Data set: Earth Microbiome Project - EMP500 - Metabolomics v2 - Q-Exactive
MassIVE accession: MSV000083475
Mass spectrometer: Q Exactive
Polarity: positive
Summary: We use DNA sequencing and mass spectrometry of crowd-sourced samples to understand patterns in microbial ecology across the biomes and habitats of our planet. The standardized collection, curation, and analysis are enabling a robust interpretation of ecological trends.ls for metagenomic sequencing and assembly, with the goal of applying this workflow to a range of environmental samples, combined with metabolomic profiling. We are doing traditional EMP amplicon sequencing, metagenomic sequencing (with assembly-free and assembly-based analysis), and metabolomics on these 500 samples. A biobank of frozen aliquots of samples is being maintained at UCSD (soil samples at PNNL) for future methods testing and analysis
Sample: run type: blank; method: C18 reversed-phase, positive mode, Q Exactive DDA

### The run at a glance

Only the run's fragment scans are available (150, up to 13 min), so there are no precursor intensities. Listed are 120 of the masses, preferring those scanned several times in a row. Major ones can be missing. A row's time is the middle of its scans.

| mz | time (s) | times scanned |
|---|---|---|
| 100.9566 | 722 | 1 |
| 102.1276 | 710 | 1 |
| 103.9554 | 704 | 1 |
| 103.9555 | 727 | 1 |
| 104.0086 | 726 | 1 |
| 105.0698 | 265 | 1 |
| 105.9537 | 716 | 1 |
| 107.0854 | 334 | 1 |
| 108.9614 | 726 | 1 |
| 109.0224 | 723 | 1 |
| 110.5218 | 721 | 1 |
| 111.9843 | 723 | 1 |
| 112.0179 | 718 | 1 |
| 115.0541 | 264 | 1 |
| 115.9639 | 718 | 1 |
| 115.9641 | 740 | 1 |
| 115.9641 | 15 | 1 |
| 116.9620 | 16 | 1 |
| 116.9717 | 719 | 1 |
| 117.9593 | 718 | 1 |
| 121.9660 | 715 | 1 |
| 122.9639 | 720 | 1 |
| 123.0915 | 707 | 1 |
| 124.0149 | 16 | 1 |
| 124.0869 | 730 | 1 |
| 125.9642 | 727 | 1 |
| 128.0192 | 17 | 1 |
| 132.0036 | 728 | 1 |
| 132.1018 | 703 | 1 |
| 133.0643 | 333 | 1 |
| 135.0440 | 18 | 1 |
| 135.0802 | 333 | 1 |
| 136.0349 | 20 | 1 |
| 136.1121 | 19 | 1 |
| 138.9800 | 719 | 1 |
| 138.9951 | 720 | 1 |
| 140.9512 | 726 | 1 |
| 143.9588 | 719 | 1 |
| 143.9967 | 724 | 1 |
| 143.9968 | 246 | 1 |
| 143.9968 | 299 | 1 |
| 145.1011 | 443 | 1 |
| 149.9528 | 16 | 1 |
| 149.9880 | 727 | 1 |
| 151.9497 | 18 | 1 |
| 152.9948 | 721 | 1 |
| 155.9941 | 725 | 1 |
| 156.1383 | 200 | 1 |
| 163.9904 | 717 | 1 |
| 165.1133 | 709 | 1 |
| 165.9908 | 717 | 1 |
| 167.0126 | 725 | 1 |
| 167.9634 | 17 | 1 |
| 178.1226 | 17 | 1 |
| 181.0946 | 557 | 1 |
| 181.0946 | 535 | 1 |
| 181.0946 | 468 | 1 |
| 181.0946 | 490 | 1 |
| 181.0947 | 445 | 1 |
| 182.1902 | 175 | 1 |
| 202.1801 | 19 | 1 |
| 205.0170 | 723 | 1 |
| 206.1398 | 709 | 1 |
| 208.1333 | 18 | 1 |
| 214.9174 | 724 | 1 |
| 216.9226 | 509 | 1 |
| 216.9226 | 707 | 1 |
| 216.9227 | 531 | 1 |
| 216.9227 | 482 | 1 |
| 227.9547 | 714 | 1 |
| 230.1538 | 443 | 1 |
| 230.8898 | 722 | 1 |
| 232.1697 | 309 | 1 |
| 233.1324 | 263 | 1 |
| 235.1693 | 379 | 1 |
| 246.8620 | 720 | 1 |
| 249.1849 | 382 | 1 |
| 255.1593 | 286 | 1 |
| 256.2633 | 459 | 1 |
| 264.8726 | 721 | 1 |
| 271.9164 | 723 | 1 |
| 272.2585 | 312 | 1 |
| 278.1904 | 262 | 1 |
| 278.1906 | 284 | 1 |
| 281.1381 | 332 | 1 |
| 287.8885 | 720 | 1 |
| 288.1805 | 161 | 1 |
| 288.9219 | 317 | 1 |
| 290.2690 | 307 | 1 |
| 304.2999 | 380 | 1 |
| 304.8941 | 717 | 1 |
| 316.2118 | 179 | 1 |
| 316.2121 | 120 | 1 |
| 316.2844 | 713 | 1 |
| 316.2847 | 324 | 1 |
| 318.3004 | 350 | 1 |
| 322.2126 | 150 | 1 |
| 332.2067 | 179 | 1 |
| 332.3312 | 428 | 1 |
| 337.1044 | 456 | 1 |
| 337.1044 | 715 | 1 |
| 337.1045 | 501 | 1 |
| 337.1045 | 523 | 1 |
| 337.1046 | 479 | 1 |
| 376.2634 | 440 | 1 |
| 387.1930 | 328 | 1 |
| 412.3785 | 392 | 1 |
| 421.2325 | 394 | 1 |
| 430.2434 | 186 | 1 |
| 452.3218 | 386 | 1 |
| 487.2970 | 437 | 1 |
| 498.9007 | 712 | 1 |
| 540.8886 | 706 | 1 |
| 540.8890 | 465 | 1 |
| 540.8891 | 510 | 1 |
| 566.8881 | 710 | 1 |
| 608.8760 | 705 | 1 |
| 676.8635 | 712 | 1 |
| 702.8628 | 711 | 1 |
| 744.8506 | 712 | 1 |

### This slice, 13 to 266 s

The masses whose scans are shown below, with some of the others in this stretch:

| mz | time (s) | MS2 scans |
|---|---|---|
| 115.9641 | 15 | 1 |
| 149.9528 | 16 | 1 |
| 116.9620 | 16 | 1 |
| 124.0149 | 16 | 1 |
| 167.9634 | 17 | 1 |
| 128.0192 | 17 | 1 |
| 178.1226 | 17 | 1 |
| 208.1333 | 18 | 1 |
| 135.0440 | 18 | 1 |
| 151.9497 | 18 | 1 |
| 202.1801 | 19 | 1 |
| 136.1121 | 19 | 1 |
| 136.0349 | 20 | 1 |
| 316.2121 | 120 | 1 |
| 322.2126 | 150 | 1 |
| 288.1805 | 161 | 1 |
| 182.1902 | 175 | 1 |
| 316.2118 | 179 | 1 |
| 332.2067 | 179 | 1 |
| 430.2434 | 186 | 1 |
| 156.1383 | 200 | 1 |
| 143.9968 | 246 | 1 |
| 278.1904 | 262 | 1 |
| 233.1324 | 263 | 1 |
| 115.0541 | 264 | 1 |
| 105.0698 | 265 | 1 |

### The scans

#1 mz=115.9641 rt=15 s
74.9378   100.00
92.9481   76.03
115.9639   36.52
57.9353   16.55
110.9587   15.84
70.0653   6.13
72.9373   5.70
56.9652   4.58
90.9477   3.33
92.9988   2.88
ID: Reads as inorganic or metal-containing ion. Estimated probability 0.80.

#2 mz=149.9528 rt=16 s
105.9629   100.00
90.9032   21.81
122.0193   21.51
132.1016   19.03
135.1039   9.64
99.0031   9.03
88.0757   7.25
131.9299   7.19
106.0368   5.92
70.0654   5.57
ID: Reads as inorganic or metal-containing ion. A better scan would help confirm this. Estimated probability 0.78.

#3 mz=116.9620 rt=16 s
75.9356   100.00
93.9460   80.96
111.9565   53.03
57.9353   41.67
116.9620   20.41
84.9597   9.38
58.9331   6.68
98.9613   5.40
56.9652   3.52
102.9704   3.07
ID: Reads as inorganic or metal-containing ion. Estimated probability 0.80.

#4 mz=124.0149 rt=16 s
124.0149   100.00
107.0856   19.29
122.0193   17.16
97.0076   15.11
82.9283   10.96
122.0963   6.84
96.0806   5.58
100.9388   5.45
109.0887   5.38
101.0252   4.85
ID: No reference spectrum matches. Formula: undetermined.

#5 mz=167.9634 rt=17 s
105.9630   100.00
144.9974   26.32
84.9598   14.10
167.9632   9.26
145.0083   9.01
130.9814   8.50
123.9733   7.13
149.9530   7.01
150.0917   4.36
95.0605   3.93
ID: Reads as inorganic or metal-containing ion. A better scan would help confirm this. Estimated probability 0.78.

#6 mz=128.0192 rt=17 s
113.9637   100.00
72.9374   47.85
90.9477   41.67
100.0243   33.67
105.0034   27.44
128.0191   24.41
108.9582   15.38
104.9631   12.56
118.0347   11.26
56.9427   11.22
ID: Likely magnesium adduct ion: MgC3H6NO3+. A better scan would help confirm this. Estimated probability 0.71.

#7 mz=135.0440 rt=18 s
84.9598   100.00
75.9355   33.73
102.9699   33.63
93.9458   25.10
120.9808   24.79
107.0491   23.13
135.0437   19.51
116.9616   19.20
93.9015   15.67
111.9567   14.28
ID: Tentative composition C8H7O2+.

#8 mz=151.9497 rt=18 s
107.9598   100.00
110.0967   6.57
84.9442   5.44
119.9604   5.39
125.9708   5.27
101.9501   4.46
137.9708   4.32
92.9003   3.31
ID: Reads as inorganic or metal-containing ion. Estimated probability 0.80.

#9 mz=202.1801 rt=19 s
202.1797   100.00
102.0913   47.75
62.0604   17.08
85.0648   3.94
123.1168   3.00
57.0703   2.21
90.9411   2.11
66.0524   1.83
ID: Likely 4-Hydroxy-1-(2-hydroxyethyl)-2,2,6,6-tetramethylpiperidine, CC1(C)CC(O)CC(C)(C)N1CCO (C11H23NO2, [M+H]+). Estimated probability 0.78. Class: Piperidines.
Peaks:
  57.0703 C4H9+
  62.0604 C2H8NO+
  85.0648 C5H9O+
  102.0913 C5H12NO+
  123.1168 C9H15+
  202.1797 precursor
Structure candidates for C11H23NO2 [M+H]+, most likely first:
  4-Hydroxy-1-(2-hydroxyethyl)-2,2,6,6-tetramethylpiperidine, CC1(C)CC(O)CC(C)(C)N1CCO (0.78)
  1-(2-hydroxyethyl)-2,2,5,6-tetramethylpiperidin-4-ol, CC1C(O)CC(C)(C)N(CCO)C1C (0.04)
  1-(2-hydroxyethyl)-2,2,5,5-tetramethylpiperidin-4-ol, CC1(C)CN(CCO)C(C)(C)CC1O (0.04)
  not listed (0.14)

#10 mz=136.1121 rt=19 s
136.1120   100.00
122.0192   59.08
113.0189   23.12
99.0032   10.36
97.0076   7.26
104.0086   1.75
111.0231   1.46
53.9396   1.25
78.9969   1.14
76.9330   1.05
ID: Tentative composition C9H14N+.

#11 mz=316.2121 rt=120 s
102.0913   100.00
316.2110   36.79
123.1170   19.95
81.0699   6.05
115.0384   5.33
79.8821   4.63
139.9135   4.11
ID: Ion C16H30NO5+, likely [M+H]+ of C16H29NO5; structure open. Estimated probability 0.90. Class: Fatty Acyls.
Peaks:
  81.0699 C6H9+
  102.0913 C5H12NO+
  115.0384 C5H7O3+
  123.1170 C9H15+
  316.2110 precursor
Structure candidates for C16H29NO5 [M+H]+, most likely first:
  COC(=O)CCC(=O)OCCN1C(C)(C)CC(O)CC1(C)C (0.11)
  CC1(C)CC(OC(=O)CCCC(=O)O)CC(C)(C)N1CCO (in silico) (0.03)
  COC(=O)CCC(=O)OC1CC(C)(C)N(CCO)C(C)(C)C1 (in silico) (0.03)
  not listed (0.83)

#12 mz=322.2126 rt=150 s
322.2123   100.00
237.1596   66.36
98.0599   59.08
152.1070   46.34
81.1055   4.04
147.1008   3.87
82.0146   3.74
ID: Ion C17H28N3O3+, likely [M+H]+ of C17H27N3O3; structure open. Estimated probability 0.73.
Peaks:
  98.0599 C5H8NO+
  147.1008 C7H15O3+
  152.1070 C9H14NO+
  237.1596 C13H21N2O2+ loss of C4H7NO
  322.2123 precursor

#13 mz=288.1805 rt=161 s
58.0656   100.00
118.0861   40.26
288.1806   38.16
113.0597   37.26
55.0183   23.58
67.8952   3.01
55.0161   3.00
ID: Tentative composition C14H26NO5+. Estimated probability 0.68.
Peaks:
  55.0183 C3H3O+
  58.0656 C3H8N+
  113.0597 C6H9O2+
  118.0861 C5H12NO2+
  288.1806 precursor

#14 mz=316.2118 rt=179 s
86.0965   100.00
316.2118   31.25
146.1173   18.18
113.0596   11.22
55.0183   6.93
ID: Ion C16H30NO5+, likely [M+H]+ of C16H29NO5; structure open. A better scan would help confirm this. Estimated probability 0.80.
Peaks:
  55.0183 C3H3O+
  86.0965 C5H12N+
  113.0596 C6H9O2+
  146.1173 C7H16NO2+
  316.2118 precursor

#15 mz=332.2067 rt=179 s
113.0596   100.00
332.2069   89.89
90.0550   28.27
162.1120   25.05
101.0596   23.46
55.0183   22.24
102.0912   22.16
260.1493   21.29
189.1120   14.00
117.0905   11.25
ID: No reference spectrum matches. Tentative formulas, best first: C16H30NO6+, score 0.90. If C16H30NO6+: fragment formulas: 260.1493 C12H22NO5+, 189.1120 C9H17O4+, 162.1120 C7H16NO3+, 117.0905 C6H13O2+, 113.0596 C6H9O2+, 102.0912 C5H12NO+, 101.0596 C5H9O2+, 90.0550 C3H8NO2+, 55.0183 C3H3O+.

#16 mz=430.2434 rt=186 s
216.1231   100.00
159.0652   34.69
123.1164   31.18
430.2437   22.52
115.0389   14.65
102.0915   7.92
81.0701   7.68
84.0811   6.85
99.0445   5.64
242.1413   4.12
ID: Likely COC(=O)CCC(=O)OCCN1C(C)(C)CC(OC(=O)CCC(=O)OC)CC1(C)C (C21H35NO8, [M+H]+). Estimated probability 0.78. Class: Carboxylic acids and derivatives.
Peaks:
  81.0701 C6H9+
  84.0811 C5H10N+ tetrahydropyridinium (piperidine type)
  99.0445 C5H7O2+
  102.0915 C5H12NO+
  115.0389 C5H7O3+ from *C(=O)CCC(=O)OC
  123.1164 C9H15+
  159.0652 C7H11O4+ from *CCOC(=O)CCC(=O)OC
  216.1231 C10H18NO4+
  430.2437 precursor
Structure candidates for C21H35NO8 [M+H]+, most likely first:
  COC(=O)CCC(=O)OCCN1C(C)(C)CC(OC(=O)CCC(=O)OC)CC1(C)C (0.78)
  not listed (0.22)

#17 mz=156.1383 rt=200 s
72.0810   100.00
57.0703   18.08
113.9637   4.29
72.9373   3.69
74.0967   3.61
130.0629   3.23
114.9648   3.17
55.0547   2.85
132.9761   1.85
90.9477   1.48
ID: Ion C9H18NO+, likely [M+H]+ of C9H17NO; structure open. Estimated probability 0.72.
Peaks:
  57.0703 C4H9+ loss of C5H9NO
  72.0810 C4H10N+ loss of C5H8O

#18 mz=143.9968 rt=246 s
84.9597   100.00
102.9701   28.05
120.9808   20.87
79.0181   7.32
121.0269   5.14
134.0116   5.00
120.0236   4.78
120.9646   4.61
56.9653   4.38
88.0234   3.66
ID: Likely calcium adduct ion: CaC3H6NO3+. Estimated probability 0.58.

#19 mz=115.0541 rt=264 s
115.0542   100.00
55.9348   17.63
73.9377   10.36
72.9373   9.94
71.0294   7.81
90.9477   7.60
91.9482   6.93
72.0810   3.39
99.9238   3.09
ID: Reads as inorganic or metal-containing ion. A better scan would help confirm this. Estimated probability 0.78.

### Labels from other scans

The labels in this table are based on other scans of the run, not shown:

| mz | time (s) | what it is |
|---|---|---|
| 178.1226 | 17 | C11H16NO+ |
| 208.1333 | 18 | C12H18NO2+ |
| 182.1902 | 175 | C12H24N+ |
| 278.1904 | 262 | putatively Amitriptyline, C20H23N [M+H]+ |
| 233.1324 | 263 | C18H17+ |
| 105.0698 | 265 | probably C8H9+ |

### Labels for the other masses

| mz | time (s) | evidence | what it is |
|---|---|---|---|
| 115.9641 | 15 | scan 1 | probably an inorganic or metal-containing ion |
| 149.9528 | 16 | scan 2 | probably an inorganic or metal-containing ion |
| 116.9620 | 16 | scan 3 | probably an inorganic or metal-containing ion |
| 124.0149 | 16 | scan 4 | unknown |
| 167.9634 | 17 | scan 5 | probably an inorganic or metal-containing ion |
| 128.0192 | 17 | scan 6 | probably a magnesium adduct ion |
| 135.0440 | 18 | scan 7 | tentatively C8H7O2+ |
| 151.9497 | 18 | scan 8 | probably an inorganic or metal-containing ion |
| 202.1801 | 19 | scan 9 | likely 4-Hydroxy-1-(2-hydroxyethyl)-2,2,6,6-tetramethylpiperidine, C11H23NO2 [M+H]+, usually a lab contaminant |
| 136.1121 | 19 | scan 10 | tentatively C9H14N+ |
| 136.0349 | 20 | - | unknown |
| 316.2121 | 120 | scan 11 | probably C16H29NO5 [M+H]+ |
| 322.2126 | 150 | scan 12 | probably C17H27N3O3 [M+H]+ |
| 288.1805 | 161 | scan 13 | tentatively C14H26NO5+ |
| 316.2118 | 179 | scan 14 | probably C16H29NO5 [M+H]+ |
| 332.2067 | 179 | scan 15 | unknown |
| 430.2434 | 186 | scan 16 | likely COC(=O)CCC(=O)OCCN1C(C)(C)CC(OC(=O)CCC(=O)OC)CC1(C)C, C21H35NO8 [M+H]+, usually a lab contaminant |
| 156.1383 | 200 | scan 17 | probably C9H17NO [M+H]+ |
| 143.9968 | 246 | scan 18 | probably a calcium adduct ion |
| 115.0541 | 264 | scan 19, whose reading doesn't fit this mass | unknown |